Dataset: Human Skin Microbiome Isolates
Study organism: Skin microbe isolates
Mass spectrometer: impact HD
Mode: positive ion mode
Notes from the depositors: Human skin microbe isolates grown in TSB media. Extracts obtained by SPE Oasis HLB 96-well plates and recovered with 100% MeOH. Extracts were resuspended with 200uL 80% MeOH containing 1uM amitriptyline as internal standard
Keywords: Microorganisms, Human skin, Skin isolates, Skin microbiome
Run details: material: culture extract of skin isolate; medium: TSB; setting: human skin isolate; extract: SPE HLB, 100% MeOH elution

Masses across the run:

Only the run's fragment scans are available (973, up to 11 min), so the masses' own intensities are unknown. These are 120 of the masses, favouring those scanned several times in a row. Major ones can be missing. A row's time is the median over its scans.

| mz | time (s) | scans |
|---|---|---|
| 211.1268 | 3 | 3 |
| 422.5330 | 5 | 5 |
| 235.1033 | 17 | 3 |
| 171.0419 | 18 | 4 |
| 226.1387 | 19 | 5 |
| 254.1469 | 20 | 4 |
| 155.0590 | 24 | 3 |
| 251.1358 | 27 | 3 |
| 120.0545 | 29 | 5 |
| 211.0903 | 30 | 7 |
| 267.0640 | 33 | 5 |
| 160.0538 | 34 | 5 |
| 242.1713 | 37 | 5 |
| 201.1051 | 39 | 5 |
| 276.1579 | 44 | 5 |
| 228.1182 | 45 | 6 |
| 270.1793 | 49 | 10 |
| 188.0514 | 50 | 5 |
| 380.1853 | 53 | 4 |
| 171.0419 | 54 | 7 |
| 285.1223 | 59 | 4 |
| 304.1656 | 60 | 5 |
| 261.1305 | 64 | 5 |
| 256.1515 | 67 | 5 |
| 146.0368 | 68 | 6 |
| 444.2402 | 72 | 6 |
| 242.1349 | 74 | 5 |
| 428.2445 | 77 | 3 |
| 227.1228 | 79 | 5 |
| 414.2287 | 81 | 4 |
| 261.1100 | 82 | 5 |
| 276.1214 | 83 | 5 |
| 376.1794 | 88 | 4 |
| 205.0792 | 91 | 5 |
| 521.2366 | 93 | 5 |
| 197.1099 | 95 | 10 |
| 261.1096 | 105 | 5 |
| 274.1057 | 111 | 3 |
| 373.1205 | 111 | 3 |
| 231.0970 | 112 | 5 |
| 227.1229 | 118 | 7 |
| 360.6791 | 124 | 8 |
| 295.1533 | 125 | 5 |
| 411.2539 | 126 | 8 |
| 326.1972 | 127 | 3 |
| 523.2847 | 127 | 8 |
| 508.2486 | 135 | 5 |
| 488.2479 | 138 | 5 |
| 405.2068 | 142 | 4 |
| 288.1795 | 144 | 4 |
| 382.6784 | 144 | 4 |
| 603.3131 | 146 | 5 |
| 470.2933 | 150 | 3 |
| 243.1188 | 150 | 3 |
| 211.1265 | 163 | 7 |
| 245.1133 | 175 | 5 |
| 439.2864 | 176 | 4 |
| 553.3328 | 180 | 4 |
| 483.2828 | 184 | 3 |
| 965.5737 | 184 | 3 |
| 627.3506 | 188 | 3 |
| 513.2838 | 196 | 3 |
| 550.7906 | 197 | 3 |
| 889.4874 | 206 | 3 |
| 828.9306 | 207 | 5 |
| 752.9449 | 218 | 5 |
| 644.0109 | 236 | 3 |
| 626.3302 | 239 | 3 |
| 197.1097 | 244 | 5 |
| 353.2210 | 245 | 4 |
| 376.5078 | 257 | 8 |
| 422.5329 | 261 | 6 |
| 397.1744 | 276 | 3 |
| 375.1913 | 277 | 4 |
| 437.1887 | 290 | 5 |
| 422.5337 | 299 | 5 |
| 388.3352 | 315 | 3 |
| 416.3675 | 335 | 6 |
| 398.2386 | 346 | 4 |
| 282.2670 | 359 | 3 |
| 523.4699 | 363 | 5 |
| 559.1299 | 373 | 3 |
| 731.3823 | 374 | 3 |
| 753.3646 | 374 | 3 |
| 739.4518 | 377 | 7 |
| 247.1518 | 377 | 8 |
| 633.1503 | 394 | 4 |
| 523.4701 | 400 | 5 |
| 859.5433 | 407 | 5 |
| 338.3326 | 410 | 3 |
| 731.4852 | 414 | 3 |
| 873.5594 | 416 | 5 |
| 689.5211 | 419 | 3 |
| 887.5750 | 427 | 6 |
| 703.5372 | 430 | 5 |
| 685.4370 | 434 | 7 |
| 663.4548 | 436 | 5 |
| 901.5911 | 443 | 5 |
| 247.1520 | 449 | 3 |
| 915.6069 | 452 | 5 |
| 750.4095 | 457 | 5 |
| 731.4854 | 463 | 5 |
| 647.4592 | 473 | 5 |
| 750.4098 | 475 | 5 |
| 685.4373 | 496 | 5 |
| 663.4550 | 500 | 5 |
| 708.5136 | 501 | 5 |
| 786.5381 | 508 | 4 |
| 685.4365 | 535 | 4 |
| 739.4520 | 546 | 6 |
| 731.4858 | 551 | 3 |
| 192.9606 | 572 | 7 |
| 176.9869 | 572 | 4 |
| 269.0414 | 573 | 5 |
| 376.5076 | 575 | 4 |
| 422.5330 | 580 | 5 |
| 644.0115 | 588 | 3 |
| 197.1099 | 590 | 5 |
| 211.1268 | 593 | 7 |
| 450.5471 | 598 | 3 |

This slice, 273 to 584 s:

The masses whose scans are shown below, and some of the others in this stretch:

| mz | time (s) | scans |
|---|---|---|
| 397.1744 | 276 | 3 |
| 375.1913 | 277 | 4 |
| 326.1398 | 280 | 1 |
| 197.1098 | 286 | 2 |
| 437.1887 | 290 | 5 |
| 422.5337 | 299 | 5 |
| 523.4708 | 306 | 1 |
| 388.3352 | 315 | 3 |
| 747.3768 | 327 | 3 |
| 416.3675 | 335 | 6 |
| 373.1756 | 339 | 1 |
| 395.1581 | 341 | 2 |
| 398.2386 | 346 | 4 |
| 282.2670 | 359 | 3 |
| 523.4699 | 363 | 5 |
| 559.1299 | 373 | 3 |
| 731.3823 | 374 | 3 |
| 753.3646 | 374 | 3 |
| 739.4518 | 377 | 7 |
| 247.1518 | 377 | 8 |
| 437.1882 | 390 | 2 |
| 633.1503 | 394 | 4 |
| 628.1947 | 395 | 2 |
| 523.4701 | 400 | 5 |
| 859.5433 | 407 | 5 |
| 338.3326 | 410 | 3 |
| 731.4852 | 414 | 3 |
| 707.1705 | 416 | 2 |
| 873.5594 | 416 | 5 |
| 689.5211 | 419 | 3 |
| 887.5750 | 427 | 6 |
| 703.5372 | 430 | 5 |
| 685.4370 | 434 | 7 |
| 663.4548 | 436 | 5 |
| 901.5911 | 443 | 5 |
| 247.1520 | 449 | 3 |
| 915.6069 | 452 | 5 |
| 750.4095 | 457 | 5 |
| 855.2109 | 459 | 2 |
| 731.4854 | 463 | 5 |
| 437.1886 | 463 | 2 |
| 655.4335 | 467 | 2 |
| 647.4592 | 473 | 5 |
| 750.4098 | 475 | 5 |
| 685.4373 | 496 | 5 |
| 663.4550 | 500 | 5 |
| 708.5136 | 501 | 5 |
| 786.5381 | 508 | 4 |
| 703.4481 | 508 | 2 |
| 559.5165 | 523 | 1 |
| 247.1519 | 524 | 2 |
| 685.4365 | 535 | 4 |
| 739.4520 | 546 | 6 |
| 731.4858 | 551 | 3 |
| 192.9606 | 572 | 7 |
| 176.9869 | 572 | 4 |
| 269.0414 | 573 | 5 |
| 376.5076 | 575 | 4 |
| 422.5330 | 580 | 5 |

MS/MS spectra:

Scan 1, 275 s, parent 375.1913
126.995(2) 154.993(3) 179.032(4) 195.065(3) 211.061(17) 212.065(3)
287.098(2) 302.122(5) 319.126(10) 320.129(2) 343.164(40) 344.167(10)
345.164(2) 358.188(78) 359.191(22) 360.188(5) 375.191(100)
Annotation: Best ion formula, uncertain: C20H27N2O5+. This ion alone may not settle the call.

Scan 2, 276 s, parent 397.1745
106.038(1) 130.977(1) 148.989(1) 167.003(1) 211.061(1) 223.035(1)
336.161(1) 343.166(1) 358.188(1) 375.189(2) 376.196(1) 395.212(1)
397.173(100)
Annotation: Best ion formula, uncertain: C20H26N2NaO5+. This scan alone may not settle the call.

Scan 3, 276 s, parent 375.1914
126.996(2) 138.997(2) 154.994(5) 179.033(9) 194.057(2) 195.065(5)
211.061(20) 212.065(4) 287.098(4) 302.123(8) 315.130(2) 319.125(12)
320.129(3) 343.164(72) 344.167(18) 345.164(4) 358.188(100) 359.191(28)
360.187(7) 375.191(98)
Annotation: Best ion formula, uncertain: C20H27N2O5+. This ion alone may not settle the call.

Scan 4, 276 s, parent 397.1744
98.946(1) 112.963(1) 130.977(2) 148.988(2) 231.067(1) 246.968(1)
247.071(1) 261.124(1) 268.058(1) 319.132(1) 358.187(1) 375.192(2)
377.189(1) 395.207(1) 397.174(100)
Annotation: Best ion formula, uncertain: C20H26N2NaO5+. This scan alone may not settle the call.

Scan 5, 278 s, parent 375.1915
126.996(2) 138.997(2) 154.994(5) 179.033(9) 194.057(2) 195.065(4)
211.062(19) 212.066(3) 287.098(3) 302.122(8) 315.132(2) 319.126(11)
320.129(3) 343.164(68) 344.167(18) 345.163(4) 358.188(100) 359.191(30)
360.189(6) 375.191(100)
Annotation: Best ion formula, uncertain: C20H27N2O5+. This ion alone may not settle the call.

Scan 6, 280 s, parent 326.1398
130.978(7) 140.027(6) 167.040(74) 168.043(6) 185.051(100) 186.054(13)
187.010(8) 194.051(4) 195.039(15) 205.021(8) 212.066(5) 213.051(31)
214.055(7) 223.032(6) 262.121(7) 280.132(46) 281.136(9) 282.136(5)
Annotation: Likely formula C19H19NO4 ([M+H]+, ion C19H20NO4+). Much of the strong signal is not assigned to this ion.

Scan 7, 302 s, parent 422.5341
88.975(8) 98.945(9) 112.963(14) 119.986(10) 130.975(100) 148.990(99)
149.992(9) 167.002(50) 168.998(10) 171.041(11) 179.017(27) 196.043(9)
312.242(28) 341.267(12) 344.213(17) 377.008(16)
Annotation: Likely inorganic or metal-containing ion. Confidence 0.80.

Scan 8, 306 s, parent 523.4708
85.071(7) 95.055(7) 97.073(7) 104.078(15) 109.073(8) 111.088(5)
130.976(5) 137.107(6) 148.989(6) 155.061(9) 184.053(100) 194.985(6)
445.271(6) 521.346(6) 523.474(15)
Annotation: Fragments with one fitting formula: 155.061 C10H7N2+, 137.107 C8H13N2+.

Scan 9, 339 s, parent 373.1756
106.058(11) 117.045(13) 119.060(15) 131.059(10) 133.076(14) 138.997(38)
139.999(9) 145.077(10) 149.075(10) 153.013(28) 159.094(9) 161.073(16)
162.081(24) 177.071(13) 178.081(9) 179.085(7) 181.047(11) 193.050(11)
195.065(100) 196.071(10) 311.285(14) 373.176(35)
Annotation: Best ion formula, uncertain: C20H25N2O5+. This ion alone may not settle the call.

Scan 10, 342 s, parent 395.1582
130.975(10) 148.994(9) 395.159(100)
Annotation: Ion formula C20H24N2NaO5+; adduct and structure open. This scan alone may not settle the call.

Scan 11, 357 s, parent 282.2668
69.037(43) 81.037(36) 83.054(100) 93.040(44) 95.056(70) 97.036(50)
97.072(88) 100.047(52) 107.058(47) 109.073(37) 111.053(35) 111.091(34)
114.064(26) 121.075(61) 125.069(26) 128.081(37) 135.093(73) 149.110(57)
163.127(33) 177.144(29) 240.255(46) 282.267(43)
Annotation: Unknown.

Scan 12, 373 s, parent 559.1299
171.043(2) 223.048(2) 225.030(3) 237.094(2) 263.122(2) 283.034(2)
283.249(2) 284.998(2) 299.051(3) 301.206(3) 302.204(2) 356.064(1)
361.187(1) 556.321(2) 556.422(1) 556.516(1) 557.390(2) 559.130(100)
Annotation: Best ion formula, uncertain: C26H25ClN6NaO3S+. This scan alone may not settle the call. Confidence 0.69.
Peak formulas, by exact mass: m/z 223.048 C11H8N2NaO2+; m/z 559.130 C26H25ClN6NaO3S+ precursor
Chance of each structure for C26H25ClN6O3S [M+Na]+: N#CCCN(C1CCCC1)S(=O)(=O)c1ccc(Nc2ncc3c(n2)-c2ccc(Cl)cc2NC(=O)C3)cc1 0.08; [C-]#[N+]CCN(C1CCCC1)S(=O)(=O)c1ccc(Nc2ncc3c(n2)-c2ccc(Cl)cc2NC(=O)C3)cc1 0.03; something else 0.89

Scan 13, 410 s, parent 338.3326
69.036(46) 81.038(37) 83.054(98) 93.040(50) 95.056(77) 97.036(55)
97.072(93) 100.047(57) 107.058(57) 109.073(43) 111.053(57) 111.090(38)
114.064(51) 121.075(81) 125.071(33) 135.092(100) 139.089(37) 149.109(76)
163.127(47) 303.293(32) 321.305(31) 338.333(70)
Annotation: Losses from the precursor: NH3 to 321.305. Fragments with one fitting formula: 125.071 C6H9N2O+.

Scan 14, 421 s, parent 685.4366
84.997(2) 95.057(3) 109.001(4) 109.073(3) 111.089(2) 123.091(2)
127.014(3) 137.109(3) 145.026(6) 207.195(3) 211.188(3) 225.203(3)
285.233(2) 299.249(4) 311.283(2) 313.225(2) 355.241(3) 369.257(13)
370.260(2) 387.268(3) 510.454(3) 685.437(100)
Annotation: Best ion formula, uncertain: C37H67O7P2+. This scan alone may not settle the call.

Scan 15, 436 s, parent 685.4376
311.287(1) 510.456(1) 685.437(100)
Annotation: Best ion formula, uncertain: C37H67O7P2+. This scan alone may not settle the call. Confidence 0.88.

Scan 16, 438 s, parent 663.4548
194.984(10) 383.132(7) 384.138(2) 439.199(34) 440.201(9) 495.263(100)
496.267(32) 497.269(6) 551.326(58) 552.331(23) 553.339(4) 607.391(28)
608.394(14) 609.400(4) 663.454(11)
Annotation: Ion formula C42H64O4P+; adduct and structure open. This scan alone may not settle the call.

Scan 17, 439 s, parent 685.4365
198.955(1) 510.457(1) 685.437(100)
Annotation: Best ion formula, uncertain: C37H67O7P2+. This scan alone may not settle the call. Confidence 0.87.
Peak formulas, by exact mass: m/z 198.955 C3H5O6P2+; m/z 685.437 C37H67O7P2+ precursor

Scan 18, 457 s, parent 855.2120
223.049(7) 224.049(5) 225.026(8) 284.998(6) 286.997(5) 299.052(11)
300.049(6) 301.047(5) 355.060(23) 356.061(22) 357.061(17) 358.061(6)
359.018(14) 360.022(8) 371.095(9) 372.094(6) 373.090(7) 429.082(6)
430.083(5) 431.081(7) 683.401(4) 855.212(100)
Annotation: Best ion formula, uncertain: C42H40NaO18+. This scan alone may not settle the call. Confidence 0.82.
Peak formulas, by exact mass: m/z 299.052 C14H12NaO6+; m/z 301.047 C17H10NaO4+; m/z 357.061 C18H13O8+; m/z 371.095 C14H20NaO10+; m/z 373.090 C17H18NaO8+; m/z 429.082 C21H17O10+; m/z 431.081 C17H19O13+; m/z 855.212 C42H40NaO18+ precursor

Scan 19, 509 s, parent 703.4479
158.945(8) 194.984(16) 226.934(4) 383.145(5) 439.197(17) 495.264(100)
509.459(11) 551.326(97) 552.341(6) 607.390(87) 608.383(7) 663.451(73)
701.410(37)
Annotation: Best ion formula, uncertain: C42H65NaO5P+. Confidence 0.87.
Peak formulas, by exact mass: m/z 158.945 C2HNaO5P+; m/z 551.326 C32H49NaO4P+

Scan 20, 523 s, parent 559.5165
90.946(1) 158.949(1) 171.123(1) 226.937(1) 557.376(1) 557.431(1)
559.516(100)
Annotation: Likely inorganic or metal-containing ion. This scan alone may not settle the call. Confidence 0.78.

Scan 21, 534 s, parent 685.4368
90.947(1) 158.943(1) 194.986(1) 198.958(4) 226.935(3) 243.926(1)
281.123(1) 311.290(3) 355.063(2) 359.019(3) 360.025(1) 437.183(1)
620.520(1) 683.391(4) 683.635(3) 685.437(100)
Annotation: Ion formula C42H63NaO4P+; adduct and structure open. This ion alone may not settle the call.

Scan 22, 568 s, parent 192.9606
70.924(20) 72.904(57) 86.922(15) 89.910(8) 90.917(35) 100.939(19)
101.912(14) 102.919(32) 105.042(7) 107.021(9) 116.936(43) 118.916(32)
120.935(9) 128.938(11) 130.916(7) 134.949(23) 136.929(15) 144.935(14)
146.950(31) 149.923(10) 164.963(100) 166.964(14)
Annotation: Likely inorganic or metal-containing ion. Confidence 0.80.

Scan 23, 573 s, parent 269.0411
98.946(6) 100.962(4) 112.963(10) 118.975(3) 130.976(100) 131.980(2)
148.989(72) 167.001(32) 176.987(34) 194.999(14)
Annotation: Likely inorganic or metal-containing ion. Confidence 0.80.

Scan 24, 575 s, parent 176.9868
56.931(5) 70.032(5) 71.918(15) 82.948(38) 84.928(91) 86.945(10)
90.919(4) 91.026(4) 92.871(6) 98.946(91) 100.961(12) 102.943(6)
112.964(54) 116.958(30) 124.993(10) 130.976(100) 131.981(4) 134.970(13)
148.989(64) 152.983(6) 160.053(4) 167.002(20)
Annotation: Likely inorganic or metal-containing ion. Confidence 0.80.

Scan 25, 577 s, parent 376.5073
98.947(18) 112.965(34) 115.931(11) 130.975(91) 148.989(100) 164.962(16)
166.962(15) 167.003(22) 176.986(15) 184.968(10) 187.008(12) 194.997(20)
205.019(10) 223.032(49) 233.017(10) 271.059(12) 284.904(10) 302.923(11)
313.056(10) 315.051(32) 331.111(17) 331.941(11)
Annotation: Likely inorganic or metal-containing ion. This scan alone may not settle the call. Confidence 0.78.

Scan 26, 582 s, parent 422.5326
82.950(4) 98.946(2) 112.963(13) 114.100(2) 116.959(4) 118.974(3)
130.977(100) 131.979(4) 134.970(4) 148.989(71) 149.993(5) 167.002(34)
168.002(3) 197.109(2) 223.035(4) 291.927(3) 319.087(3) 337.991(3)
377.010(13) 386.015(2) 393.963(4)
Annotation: Likely inorganic or metal-containing ion. Confidence 0.80.

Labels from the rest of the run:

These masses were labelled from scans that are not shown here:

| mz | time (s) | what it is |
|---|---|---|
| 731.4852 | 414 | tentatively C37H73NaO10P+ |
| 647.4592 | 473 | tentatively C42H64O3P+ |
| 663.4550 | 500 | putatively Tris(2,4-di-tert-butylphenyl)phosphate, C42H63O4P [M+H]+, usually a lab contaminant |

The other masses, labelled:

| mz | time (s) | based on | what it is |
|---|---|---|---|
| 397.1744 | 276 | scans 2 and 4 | tentatively C20H26N2NaO5+ |
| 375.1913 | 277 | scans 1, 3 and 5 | tentatively C20H27N2O5+ |
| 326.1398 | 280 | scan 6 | probably C19H19NO4 [M+H]+ (the spectrum may be mixed) |
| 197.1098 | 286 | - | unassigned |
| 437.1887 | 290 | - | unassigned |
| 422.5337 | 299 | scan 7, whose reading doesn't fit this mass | unassigned |
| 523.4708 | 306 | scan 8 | unassigned |
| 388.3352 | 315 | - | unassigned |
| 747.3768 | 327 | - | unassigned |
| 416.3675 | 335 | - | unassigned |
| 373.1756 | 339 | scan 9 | tentatively C20H25N2O5+ |
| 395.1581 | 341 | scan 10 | probably C20H24N2NaO5+ |
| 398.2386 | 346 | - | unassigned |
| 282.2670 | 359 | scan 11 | unassigned |
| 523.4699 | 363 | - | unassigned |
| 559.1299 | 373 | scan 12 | tentatively C26H25ClN6NaO3S+ |
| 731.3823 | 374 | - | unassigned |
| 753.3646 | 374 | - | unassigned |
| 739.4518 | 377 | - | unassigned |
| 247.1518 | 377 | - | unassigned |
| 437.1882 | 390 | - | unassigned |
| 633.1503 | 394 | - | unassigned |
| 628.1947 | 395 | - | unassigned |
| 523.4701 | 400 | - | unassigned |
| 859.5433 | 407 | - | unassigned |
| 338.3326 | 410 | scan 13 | unassigned |
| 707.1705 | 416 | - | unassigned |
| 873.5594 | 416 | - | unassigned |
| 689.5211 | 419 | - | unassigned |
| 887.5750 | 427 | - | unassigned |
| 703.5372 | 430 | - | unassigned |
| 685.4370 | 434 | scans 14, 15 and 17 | tentatively C37H67O7P2+ |
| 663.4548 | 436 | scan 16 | probably C42H64O4P+ |
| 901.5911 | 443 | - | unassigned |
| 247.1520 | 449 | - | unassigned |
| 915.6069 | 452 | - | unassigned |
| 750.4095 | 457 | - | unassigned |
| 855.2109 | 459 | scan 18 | tentatively C42H40NaO18+ |
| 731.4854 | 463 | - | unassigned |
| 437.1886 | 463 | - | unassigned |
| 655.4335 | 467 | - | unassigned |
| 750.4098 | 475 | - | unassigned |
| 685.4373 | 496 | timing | probably [M+Na]+ of the molecule that gives 663.4550 (putatively Tris(2,4-di-tert-butylphenyl)phosphate), usually a lab contaminant |
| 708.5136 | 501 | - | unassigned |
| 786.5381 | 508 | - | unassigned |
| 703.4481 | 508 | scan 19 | tentatively C42H65NaO5P+ |
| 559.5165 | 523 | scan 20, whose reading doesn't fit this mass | unassigned |
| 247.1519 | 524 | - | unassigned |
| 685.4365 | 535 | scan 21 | probably C42H63NaO4P+ |
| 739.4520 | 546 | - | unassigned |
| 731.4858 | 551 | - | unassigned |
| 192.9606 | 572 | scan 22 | probably an inorganic or metal-containing ion |
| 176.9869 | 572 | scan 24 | probably an inorganic or metal-containing ion |
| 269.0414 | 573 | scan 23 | probably an inorganic or metal-containing ion |
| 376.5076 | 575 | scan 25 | probably an inorganic or metal-containing ion |
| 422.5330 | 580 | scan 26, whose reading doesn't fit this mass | unassigned |

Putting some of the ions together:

- At 500 s, 2 masses probably come from one molecule, putatively Tris(2,4-di-tert-butylphenyl)phosphate (C42H63O4P), usually a lab contaminant: 663.4550 [M+H]+ and 685.4373 [M+Na]+.